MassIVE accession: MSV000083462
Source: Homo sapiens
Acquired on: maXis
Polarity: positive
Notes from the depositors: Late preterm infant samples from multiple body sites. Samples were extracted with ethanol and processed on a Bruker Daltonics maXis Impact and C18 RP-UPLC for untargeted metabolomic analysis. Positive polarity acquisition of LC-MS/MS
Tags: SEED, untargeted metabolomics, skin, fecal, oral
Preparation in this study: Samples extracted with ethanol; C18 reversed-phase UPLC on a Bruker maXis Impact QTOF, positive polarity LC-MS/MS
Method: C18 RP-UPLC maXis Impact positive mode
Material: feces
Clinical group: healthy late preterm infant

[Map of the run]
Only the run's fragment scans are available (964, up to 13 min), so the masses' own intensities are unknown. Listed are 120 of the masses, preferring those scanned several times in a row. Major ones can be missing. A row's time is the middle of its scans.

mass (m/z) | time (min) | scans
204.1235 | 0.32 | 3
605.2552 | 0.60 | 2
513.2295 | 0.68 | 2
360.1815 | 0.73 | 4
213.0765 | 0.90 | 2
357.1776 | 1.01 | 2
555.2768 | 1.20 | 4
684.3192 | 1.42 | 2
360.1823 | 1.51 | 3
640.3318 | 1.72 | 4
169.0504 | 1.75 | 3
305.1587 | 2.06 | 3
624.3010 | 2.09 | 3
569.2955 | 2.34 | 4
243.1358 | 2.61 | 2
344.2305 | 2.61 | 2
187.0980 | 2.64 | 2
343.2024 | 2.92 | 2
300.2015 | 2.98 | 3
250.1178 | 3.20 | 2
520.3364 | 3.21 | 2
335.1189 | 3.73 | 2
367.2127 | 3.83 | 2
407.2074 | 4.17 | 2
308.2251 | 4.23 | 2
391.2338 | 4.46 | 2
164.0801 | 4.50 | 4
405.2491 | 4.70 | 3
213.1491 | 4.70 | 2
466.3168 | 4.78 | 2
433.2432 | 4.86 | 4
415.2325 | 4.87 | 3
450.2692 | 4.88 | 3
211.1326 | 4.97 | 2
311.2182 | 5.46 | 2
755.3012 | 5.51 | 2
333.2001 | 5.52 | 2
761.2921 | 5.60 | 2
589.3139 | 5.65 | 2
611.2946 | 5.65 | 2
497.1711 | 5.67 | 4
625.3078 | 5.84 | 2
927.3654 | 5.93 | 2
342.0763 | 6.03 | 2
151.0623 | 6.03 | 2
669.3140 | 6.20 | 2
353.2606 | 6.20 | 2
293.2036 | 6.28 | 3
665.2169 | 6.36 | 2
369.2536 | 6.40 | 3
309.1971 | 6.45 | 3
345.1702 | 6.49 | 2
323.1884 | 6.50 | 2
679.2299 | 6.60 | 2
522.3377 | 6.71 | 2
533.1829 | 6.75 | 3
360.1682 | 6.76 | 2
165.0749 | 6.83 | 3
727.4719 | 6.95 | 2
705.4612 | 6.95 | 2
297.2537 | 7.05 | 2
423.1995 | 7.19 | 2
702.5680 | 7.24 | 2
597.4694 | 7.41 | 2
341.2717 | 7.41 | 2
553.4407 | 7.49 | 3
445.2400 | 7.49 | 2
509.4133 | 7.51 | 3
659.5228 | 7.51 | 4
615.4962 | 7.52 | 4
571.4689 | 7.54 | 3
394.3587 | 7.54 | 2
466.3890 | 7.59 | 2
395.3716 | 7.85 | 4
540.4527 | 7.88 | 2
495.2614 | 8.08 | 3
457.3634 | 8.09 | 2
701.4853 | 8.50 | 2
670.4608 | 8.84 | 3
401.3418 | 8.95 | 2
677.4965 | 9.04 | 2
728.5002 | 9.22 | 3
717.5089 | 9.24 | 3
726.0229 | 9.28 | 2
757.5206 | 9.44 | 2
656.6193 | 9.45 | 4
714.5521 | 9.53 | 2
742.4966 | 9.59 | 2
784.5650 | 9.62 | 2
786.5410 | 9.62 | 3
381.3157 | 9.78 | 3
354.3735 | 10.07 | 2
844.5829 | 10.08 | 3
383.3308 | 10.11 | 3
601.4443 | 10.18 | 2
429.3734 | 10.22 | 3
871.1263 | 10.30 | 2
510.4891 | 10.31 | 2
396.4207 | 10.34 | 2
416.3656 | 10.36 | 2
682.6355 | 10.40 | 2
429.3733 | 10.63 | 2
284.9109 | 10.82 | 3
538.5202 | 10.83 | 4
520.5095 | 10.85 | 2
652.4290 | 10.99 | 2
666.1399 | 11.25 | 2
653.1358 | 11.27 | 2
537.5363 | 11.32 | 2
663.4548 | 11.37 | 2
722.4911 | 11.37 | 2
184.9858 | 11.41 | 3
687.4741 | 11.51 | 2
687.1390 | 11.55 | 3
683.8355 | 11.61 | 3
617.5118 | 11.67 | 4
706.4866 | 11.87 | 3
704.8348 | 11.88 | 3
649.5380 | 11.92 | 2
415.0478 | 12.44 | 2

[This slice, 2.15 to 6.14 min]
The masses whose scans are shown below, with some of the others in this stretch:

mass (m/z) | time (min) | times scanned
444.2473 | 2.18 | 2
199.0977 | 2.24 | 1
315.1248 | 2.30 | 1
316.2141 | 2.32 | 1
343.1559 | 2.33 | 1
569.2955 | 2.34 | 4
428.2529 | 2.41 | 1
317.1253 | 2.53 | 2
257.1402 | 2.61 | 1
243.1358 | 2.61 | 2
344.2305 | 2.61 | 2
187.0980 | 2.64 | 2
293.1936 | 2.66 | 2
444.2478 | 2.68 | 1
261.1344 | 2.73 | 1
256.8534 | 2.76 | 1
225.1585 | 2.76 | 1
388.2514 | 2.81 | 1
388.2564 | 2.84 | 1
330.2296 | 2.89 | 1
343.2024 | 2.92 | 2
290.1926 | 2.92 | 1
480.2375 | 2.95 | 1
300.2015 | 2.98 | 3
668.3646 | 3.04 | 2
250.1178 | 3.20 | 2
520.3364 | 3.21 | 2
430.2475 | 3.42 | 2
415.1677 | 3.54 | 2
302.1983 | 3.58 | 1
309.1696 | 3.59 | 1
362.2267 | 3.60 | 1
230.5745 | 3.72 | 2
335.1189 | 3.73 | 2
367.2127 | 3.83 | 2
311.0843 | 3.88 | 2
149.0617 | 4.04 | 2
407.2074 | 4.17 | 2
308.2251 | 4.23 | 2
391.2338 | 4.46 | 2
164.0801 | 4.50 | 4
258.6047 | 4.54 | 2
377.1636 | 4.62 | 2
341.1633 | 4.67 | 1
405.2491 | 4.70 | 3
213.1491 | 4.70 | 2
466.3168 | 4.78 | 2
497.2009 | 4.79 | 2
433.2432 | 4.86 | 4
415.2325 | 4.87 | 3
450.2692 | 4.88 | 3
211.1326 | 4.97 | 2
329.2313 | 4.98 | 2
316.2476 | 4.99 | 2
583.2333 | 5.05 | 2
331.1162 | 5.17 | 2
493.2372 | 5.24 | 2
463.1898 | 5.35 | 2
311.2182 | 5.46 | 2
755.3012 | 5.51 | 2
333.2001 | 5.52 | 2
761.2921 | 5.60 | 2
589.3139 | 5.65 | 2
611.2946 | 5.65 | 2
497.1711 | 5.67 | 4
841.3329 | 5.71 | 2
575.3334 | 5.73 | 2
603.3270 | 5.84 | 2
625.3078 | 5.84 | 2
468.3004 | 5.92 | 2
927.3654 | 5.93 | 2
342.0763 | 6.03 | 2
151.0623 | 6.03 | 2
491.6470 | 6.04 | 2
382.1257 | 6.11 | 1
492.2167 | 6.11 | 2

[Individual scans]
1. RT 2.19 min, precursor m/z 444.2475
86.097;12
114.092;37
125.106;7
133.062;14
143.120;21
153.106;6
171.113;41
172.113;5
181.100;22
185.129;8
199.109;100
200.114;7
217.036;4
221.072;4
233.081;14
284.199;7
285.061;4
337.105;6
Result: Likely formula C19H33N5O7 ([M+H]+, ion C19H34N5O7+).
Annotated peaks:
- 284.199: C14H26N3O3+
- 221.072: C14H9N2O+
- 199.109: C9H15N2O3+
- 185.129: C9H17N2O2+
- 181.100: C9H13N2O2+
- 172.113: C12H14N+
- 171.113: C8H15N2O2+
- 133.062: C4H9N2O3+
- 125.106: C7H13N2+
- 114.092: C6H12NO+
- 86.097: C5H12N+

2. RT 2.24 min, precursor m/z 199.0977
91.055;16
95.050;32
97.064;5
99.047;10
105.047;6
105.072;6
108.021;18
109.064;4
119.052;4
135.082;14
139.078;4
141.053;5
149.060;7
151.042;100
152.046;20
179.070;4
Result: Likely formula C10H14O4 ([M+H]+, ion C10H15O4+). Some main peaks are unassigned, so the spectrum may be mixed.

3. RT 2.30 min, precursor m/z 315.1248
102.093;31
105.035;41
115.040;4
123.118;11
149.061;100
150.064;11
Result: [M+H]+ of C18H18O5; best candidate, uncertain: Diethylene glycol dibenzoate, O=C(OCCOCCOC(=O)c1ccccc1)c1ccccc1.
Annotated peaks:
- 149.061: C9H9O2+
- 115.040: C5H7O3+
- 105.035: C7H5O+
Candidates for C18H18O5 [M+H]+, with the chance of each:
- 0.54 Diethylene glycol dibenzoate, O=C(OCCOCCOC(=O)c1ccccc1)c1ccccc1
- 0.46 not listed

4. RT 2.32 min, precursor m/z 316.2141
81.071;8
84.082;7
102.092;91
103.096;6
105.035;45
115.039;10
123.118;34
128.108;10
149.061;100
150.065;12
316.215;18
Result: Likely formula C16H29NO5 ([M+H]+, ion C16H30NO5+). Class: Fatty Acyls.
Annotated peaks:
- 316.215: C16H30NO5+ precursor
- 149.061: C9H9O2+
- 128.108: C7H14NO+
- 123.118: C9H15+
- 115.039: C5H7O3+
- 105.035: C7H5O+
- 102.092: C5H12NO+
- 84.082: C5H10N+
- 81.071: C6H9+
Candidates for C16H29NO5 [M+H]+, with the chance of each:
- 0.21 COC(=O)CCC(=O)OCCN1C(C)(C)CC(O)CC1(C)C
- 0.06 COC(=O)CCC(=O)OC1CC(C)(C)N(CCO)C(C)(C)C1 (in silico)
- 0.73 not listed

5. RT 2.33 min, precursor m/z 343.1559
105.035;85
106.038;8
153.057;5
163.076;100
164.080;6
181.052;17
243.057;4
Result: [M+H]+ of C20H22O5; best candidate, uncertain: Di(propylene glycol) dibenzoate, CC(COCC(C)OC(=O)c1ccccc1)OC(=O)c1ccccc1.
Annotated peaks:
- 181.052: C9H9O4+
- 163.076: C10H11O2+
- 153.057: C8H9O3+
- 105.035: C7H5O+
Candidates for C20H22O5 [M+H]+, with the chance of each:
- 0.60 Di(propylene glycol) dibenzoate, CC(COCC(C)OC(=O)c1ccccc1)OC(=O)c1ccccc1
- 0.11 2-(2-benzoyloxypropoxy)propyl benzoate, CC(COC(=O)c1ccccc1)OCC(C)OC(=O)c1ccccc1
- 0.10 3-(3-benzoyloxypropoxy)propyl benzoate, O=C(OCCCOCCCOC(=O)c1ccccc1)c1ccccc1
- 0.09 2-(1-benzoyloxypropan-2-yloxy)propyl benzoate, CC(COC(=O)c1ccccc1)OC(C)COC(=O)c1ccccc1
- 0.10 not listed

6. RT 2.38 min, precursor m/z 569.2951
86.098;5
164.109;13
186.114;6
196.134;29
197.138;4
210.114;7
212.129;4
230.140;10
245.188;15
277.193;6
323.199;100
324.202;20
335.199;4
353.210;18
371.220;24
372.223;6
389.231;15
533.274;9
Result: Precursor loses C6H12O6 to 389.231, C12H20O10 to 245.188. Fragments with one fitting formula: 86.098 C5H12N+. Tentative formulas, best first: C24H45N2O13+ 0.11. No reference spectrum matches.

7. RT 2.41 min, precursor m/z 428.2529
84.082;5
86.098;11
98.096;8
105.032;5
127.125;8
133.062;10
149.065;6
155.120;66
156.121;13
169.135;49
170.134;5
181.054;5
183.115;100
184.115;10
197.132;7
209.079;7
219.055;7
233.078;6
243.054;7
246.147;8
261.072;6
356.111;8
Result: Likely formula C19H33N5O6 ([M+H]+, ion C19H34N5O6+). Class: Carboxylic acids and derivatives.
Annotated peaks:
- 233.078: C8H13N2O6+
- 209.079: C6H13N2O6+
- 183.115: C9H15N2O2+
- 169.135: C9H17N2O+
- 155.120: C8H15N2O+
- 133.062: C4H9N2O3+
- 98.096: C6H12N+
- 86.098: C5H12N+
- 84.082: C5H10N+

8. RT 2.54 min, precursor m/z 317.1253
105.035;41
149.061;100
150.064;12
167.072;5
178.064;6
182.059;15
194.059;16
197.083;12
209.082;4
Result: Likely formula C14H20O8 ([M+H]+, ion C14H21O8+). A better scan would help confirm this.
Annotated peaks:
- 209.082: C11H13O4+
- 197.083: C10H13O4+
- 167.072: C9H11O3+
- 149.061: C9H9O2+
- 105.035: C7H5O+

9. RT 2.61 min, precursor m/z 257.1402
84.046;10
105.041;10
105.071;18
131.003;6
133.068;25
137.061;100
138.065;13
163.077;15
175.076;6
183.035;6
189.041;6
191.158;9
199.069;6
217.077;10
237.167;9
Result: Likely formula C13H20O5 ([M+H]+, ion C13H21O5+). A better scan would help confirm this.
Annotated peaks:
- 175.076: C11H11O2+
- 163.077: C10H11O2+
- 137.061: C8H9O2+
- 105.071: C8H9+
Candidates for C13H20O5 [M+H]+, with the chance of each:
- 0.40 2-[4-(3-Hydroxypropyl)-2-methoxyphenoxy]-1,3-propanediol, COc1cc(CCCO)ccc1OC(CO)CO
- 0.60 not listed

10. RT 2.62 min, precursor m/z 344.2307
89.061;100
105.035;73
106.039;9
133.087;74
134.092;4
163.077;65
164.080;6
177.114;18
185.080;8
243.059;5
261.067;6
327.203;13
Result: [M+NH4]+ of C14H30O8, probably heptaethylene glycol, OCCOCCOCCOCCOCCOCCOCCO. Class: Organooxygen compounds.
Annotated peaks:
- 327.203: C14H31O8+ (NH3 lost)
- 185.080: C9H13O4+
- 177.114: C8H17O4+
- 163.077: C10H11O2+
- 133.087: C6H13O3+
- 105.035: C7H5O+
- 89.061: C4H9O2+
Candidates for C14H30O8 [M+NH4]+, with the chance of each:
- 0.88 heptaethylene glycol, OCCOCCOCCOCCOCCOCCOCCO
- 0.12 not listed

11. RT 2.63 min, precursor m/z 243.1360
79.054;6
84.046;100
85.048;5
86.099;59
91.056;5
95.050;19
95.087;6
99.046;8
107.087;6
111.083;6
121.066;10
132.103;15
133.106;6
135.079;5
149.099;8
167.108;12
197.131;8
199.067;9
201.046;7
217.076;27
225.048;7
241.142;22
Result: Likely formula C11H18N2O4 ([M+H]+, ion C11H19N2O4+). Class: Carboxylic acids and derivatives. A better scan would help confirm this.
Annotated peaks:
- 197.131: C10H17N2O2+ (CH2O2 lost)
- 167.108: C10H15O2+ (CH4N2O2 lost)
- 132.103: C6H14NO2+
- 121.066: C8H9O+
- 111.083: C7H11O+
- 107.087: C8H11+
- 99.046: C5H7O2+
- 95.087: C7H11+
- 95.050: C6H7O+
- 91.056: C7H7+
- 86.099: C5H12N+
- 84.046: C4H6NO+
- 79.054: C6H7+
Candidates for C11H18N2O4 [M+H]+, with the chance of each:
- 0.21 Pyroglutamylleucine, CC(C)CC(NC(=O)C1CCC(=O)N1)C(=O)O
- 0.79 not listed

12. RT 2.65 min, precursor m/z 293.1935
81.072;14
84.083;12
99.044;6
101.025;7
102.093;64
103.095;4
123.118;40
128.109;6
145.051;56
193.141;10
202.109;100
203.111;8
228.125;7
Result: Fragments with one fitting formula: 123.118 C9H15+, 84.083 C5H10N+, 81.072 C6H9+. No formula scored well. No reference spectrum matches.

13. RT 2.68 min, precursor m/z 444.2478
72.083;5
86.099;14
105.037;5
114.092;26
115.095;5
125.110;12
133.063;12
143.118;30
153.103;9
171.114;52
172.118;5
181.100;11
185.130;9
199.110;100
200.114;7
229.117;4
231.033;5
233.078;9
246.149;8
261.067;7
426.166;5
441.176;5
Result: Likely formula C19H33N5O7 ([M+H]+, ion C19H34N5O7+).
Annotated peaks:
- 233.078: C8H13N2O6+
- 229.117: C5H17N4O6+
- 199.110: C9H15N2O3+
- 185.130: C9H17N2O2+
- 181.100: C9H13N2O2+
- 171.114: C8H15N2O2+
- 153.103: C8H13N2O+
- 143.118: C7H15N2O+
- 133.063: C4H9N2O3+
- 125.110: C7H13N2+
- 114.092: C6H12NO+
- 86.099: C5H12N+
- 72.083: C4H10N+

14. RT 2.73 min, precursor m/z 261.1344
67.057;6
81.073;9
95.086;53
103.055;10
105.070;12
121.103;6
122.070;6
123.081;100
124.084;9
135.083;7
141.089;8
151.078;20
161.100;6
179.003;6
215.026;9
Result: Tentative composition C12H21O6+.
Annotated peaks:
- 135.083: C9H11O+
- 123.081: C8H11O+
- 121.103: C9H13+
- 105.070: C8H9+
- 103.055: C8H7+
- 95.086: C7H11+

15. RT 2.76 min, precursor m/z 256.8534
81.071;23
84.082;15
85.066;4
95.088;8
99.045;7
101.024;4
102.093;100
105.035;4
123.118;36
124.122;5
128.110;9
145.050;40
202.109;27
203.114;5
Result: No formula scored well. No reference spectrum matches.

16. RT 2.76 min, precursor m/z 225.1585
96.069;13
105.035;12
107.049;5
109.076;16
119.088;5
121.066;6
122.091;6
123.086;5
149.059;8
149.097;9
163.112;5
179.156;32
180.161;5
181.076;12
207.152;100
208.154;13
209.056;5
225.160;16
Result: Likely formula C12H20N2O2 ([M+H]+, ion C12H21N2O2+).
Annotated peaks:
- 225.160: C12H21N2O2+ precursor
- 207.152: C12H19N2O+ (H2O lost)
- 179.156: C11H19N2+ (CH2O2 lost)
- 163.112: C11H15O+ (CH6N2O lost)
- 149.097: C10H13O+ (C2H8N2O lost)
- 121.066: C8H9O+
- 109.076: C6H9N2+
- 107.049: C7H7O+
- 105.035: C7H5O+

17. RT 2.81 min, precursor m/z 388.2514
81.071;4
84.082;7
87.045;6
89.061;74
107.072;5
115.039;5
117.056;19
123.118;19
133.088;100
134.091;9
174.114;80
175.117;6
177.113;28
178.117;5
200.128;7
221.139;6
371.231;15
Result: Ion formula C16H38NO9+; adduct and structure open. Class: Organooxygen compounds. A better scan would help confirm this.
Annotated peaks:
- 371.231: C16H35O9+ (NH3 lost)
- 200.128: C10H18NO3+
- 177.113: C8H17O4+
- 174.114: C8H16NO3+
- 133.088: C6H13O3+
- 123.118: C9H15+
- 117.056: C5H9O3+
- 115.039: C5H7O3+
- 107.072: C4H11O3+
- 89.061: C4H9O2+
- 87.045: C4H7O2+
- 81.071: C6H9+

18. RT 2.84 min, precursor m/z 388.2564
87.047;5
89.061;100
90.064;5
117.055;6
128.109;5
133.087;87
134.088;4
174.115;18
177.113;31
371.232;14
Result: [M+NH4]+ of C16H34O9, probably Octaethylene glycol, OCCOCCOCCOCCOCCOCCOCCOCCO.
Annotated peaks:
- 371.232: C16H35O9+ (NH3 lost)
- 177.113: C8H17O4+
- 174.115: C8H16NO3+
- 133.087: C6H13O3+
- 117.055: C5H9O3+
- 89.061: C4H9O2+
Candidates for C16H34O9 [M+NH4]+, with the chance of each:
- 0.87 Octaethylene glycol, OCCOCCOCCOCCOCCOCCOCCOCCO
- 0.13 not listed

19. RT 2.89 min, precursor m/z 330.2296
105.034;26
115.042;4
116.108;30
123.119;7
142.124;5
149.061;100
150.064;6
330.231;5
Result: Tentative composition C17H32NO5+. The call may need more than this one scan.
Annotated peaks:
- 330.231: C17H32NO5+ precursor
- 149.061: C9H9O2+
- 123.119: C9H15+
- 105.034: C7H5O+

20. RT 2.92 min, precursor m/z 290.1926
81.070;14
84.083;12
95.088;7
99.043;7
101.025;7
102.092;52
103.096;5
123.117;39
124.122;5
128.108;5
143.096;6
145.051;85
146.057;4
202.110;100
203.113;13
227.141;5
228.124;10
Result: Fragments with one fitting formula: 84.083 C5H10N+, 81.070 C6H9+. No formula scored well. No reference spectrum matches.

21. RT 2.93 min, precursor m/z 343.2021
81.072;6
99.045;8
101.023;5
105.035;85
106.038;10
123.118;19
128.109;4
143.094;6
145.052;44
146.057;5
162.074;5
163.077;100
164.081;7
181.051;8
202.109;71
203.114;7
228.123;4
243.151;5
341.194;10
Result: Fragments with one fitting formula: 123.118 C9H15+, 81.072 C6H9+. No formula scored well. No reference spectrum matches.

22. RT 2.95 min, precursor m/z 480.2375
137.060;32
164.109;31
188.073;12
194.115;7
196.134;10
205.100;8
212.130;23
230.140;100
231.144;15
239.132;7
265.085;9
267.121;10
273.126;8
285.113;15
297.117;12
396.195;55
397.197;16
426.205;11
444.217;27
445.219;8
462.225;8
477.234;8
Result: Likely formula C23H33N3O8 ([M+H]+, ion C23H34N3O8+). Class: Carboxylic acids and derivatives. A better scan would help confirm this.
Annotated peaks:
- 462.225: C23H32N3O7+ (H2O lost)
- 444.217: C23H30N3O6+ (2 H2O lost)
- 426.205: C23H28N3O5+ (3 H2O lost)
- 396.195: C22H26N3O4+
- 285.113: C17H17O4+
- 267.121: C9H19N2O7+
- 265.085: C12H13N2O5+
- 230.140: C11H20NO4+
- 212.130: C11H18NO3+
- 205.100: C11H13N2O2+
- 196.134: C11H18NO2+
- 194.115: C6H16N3O4+
- 188.073: C11H10NO2+
- 164.109: C10H14NO+
- 137.060: C8H9O2+
Candidates for C23H33N3O8 [M+H]+, with the chance of each:
- 0.12 CC(C)CC(NCC(=O)C(O)C(O)C(O)CO)C(=O)NC(Cc1c[nH]c2ccccc12)C(=O)O (in silico)
- 0.04 CCC(C)C(NCC(=O)C(O)C(O)C(O)CO)C(=O)NC(Cc1c[nH]c2ccccc12)C(=O)O (in silico)
- 0.84 not listed

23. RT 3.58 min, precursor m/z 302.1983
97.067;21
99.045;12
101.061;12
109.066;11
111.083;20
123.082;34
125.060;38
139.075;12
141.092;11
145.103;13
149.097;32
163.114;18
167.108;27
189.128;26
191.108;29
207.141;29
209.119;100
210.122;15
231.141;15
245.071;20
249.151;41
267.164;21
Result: Tentative composition C15H28NO5+. This ion alone may not settle the call.
Annotated peaks:
- 249.151: C15H21O3+ (2 H2O + NH3 lost)
- 231.141: C15H19O2+
- 209.119: C12H17O3+
- 207.141: C13H19O2+
- 191.108: C12H15O2+
- 189.128: C13H17O+
- 167.108: C10H15O2+
- 163.114: C11H15O+
- 149.097: C10H13O+
- 145.103: C11H13+
- 141.092: C8H13O2+
- 139.075: C8H11O2+
- 125.060: C7H9O2+
- 123.082: C8H11O+
- 109.066: C7H9O+
- 101.061: C5H9O2+
- 99.045: C5H7O2+
- 97.067: C6H9O+

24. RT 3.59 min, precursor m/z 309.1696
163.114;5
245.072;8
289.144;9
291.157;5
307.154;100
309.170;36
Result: Likely formula C15H26O5 ([M+Na]+, ion C15H26NaO5+).

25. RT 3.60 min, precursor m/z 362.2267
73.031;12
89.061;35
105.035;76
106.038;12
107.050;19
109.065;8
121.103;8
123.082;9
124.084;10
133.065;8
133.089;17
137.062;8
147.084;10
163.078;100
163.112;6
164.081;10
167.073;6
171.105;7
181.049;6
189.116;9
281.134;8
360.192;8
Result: Fragments with one fitting formula: 121.103 C9H13+, 89.061 C4H9O2+. No formula scored well. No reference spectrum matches.

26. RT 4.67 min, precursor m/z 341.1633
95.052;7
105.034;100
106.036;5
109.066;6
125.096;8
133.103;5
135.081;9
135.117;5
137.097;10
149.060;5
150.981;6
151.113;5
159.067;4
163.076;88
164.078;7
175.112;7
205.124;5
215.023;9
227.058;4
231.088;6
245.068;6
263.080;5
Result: Tentative formulas, best first: C16H26N2O4P+ 0.19. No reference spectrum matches.

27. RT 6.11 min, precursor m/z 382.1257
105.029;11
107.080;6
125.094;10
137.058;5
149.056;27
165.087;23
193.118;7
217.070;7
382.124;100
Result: Tentative formulas, best first: C16H20N3O8+ 0.48. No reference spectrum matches.

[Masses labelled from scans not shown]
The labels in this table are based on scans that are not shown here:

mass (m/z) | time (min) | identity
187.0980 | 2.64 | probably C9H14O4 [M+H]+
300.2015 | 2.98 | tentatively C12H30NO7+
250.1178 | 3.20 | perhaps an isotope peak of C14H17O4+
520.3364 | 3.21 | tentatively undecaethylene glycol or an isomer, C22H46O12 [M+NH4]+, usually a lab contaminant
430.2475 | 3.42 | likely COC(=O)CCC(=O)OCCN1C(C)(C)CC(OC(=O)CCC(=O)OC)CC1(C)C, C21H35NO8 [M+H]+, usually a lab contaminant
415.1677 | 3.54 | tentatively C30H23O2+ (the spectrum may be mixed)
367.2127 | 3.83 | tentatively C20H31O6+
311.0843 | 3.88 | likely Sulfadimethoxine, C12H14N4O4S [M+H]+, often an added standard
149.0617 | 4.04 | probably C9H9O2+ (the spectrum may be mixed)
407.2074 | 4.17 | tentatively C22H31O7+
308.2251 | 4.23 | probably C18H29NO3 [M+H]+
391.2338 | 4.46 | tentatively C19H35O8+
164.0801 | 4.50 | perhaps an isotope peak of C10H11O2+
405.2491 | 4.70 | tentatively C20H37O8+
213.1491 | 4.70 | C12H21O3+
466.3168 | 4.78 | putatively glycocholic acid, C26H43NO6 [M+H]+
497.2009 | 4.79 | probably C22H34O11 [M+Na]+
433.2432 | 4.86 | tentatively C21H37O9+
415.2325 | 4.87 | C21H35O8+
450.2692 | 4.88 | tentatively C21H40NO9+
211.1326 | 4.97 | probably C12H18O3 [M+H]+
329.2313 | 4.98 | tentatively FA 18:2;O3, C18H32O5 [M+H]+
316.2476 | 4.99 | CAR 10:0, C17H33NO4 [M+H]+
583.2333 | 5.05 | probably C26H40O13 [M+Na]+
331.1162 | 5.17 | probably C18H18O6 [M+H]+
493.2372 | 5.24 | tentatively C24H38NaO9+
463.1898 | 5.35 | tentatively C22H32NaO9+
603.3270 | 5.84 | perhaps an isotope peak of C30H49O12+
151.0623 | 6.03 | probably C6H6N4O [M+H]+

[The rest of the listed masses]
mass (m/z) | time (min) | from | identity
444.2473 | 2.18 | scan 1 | probably C19H33N5O7 [M+H]+
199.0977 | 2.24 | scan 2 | probably C10H14O4 [M+H]+ (the spectrum may be mixed)
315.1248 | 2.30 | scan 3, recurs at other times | tentatively Diethylene glycol dibenzoate, C18H18O5 [M+H]+, usually a lab contaminant (perhaps background, or a peak's tail)
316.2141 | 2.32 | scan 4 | probably C16H29NO5 [M+H]+
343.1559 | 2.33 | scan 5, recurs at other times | tentatively Di(propylene glycol) dibenzoate, C20H22O5 [M+H]+, usually a lab contaminant (perhaps background, or a peak's tail)
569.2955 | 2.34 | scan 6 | unknown
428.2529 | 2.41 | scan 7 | probably C19H33N5O6 [M+H]+
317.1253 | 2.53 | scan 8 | probably C14H20O8 [M+H]+
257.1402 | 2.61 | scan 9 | probably C13H20O5 [M+H]+
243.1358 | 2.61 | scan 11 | probably C11H18N2O4 [M+H]+
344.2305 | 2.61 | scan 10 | likely heptaethylene glycol, C14H30O8 [M+NH4]+, usually a lab contaminant
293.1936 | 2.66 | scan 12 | unknown
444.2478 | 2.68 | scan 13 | probably C19H33N5O7 [M+H]+
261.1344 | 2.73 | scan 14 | tentatively C12H21O6+
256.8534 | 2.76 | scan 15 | unknown
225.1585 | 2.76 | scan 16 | probably C12H20N2O2 [M+H]+
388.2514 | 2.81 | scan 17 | probably C16H38NO9+
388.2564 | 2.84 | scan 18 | likely Octaethylene glycol, C16H34O9 [M+NH4]+, usually a lab contaminant
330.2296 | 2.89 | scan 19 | tentatively C17H32NO5+
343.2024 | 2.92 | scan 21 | unknown
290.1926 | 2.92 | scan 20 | unknown
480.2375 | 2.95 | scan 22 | probably C23H33N3O8 [M+H]+
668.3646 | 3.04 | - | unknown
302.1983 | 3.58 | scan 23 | tentatively C15H28NO5+
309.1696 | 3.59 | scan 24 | probably C15H26O5 [M+Na]+
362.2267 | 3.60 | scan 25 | unknown
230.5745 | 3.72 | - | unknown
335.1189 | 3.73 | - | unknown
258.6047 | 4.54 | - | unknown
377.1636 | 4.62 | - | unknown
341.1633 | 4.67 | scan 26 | unknown
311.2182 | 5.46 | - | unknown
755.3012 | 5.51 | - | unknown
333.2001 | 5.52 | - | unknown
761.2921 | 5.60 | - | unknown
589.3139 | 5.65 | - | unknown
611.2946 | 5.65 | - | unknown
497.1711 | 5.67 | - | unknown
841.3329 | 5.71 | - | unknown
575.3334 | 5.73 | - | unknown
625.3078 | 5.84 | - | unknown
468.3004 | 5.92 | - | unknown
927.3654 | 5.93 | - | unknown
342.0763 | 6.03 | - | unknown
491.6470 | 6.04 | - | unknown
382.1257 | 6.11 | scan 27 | unknown
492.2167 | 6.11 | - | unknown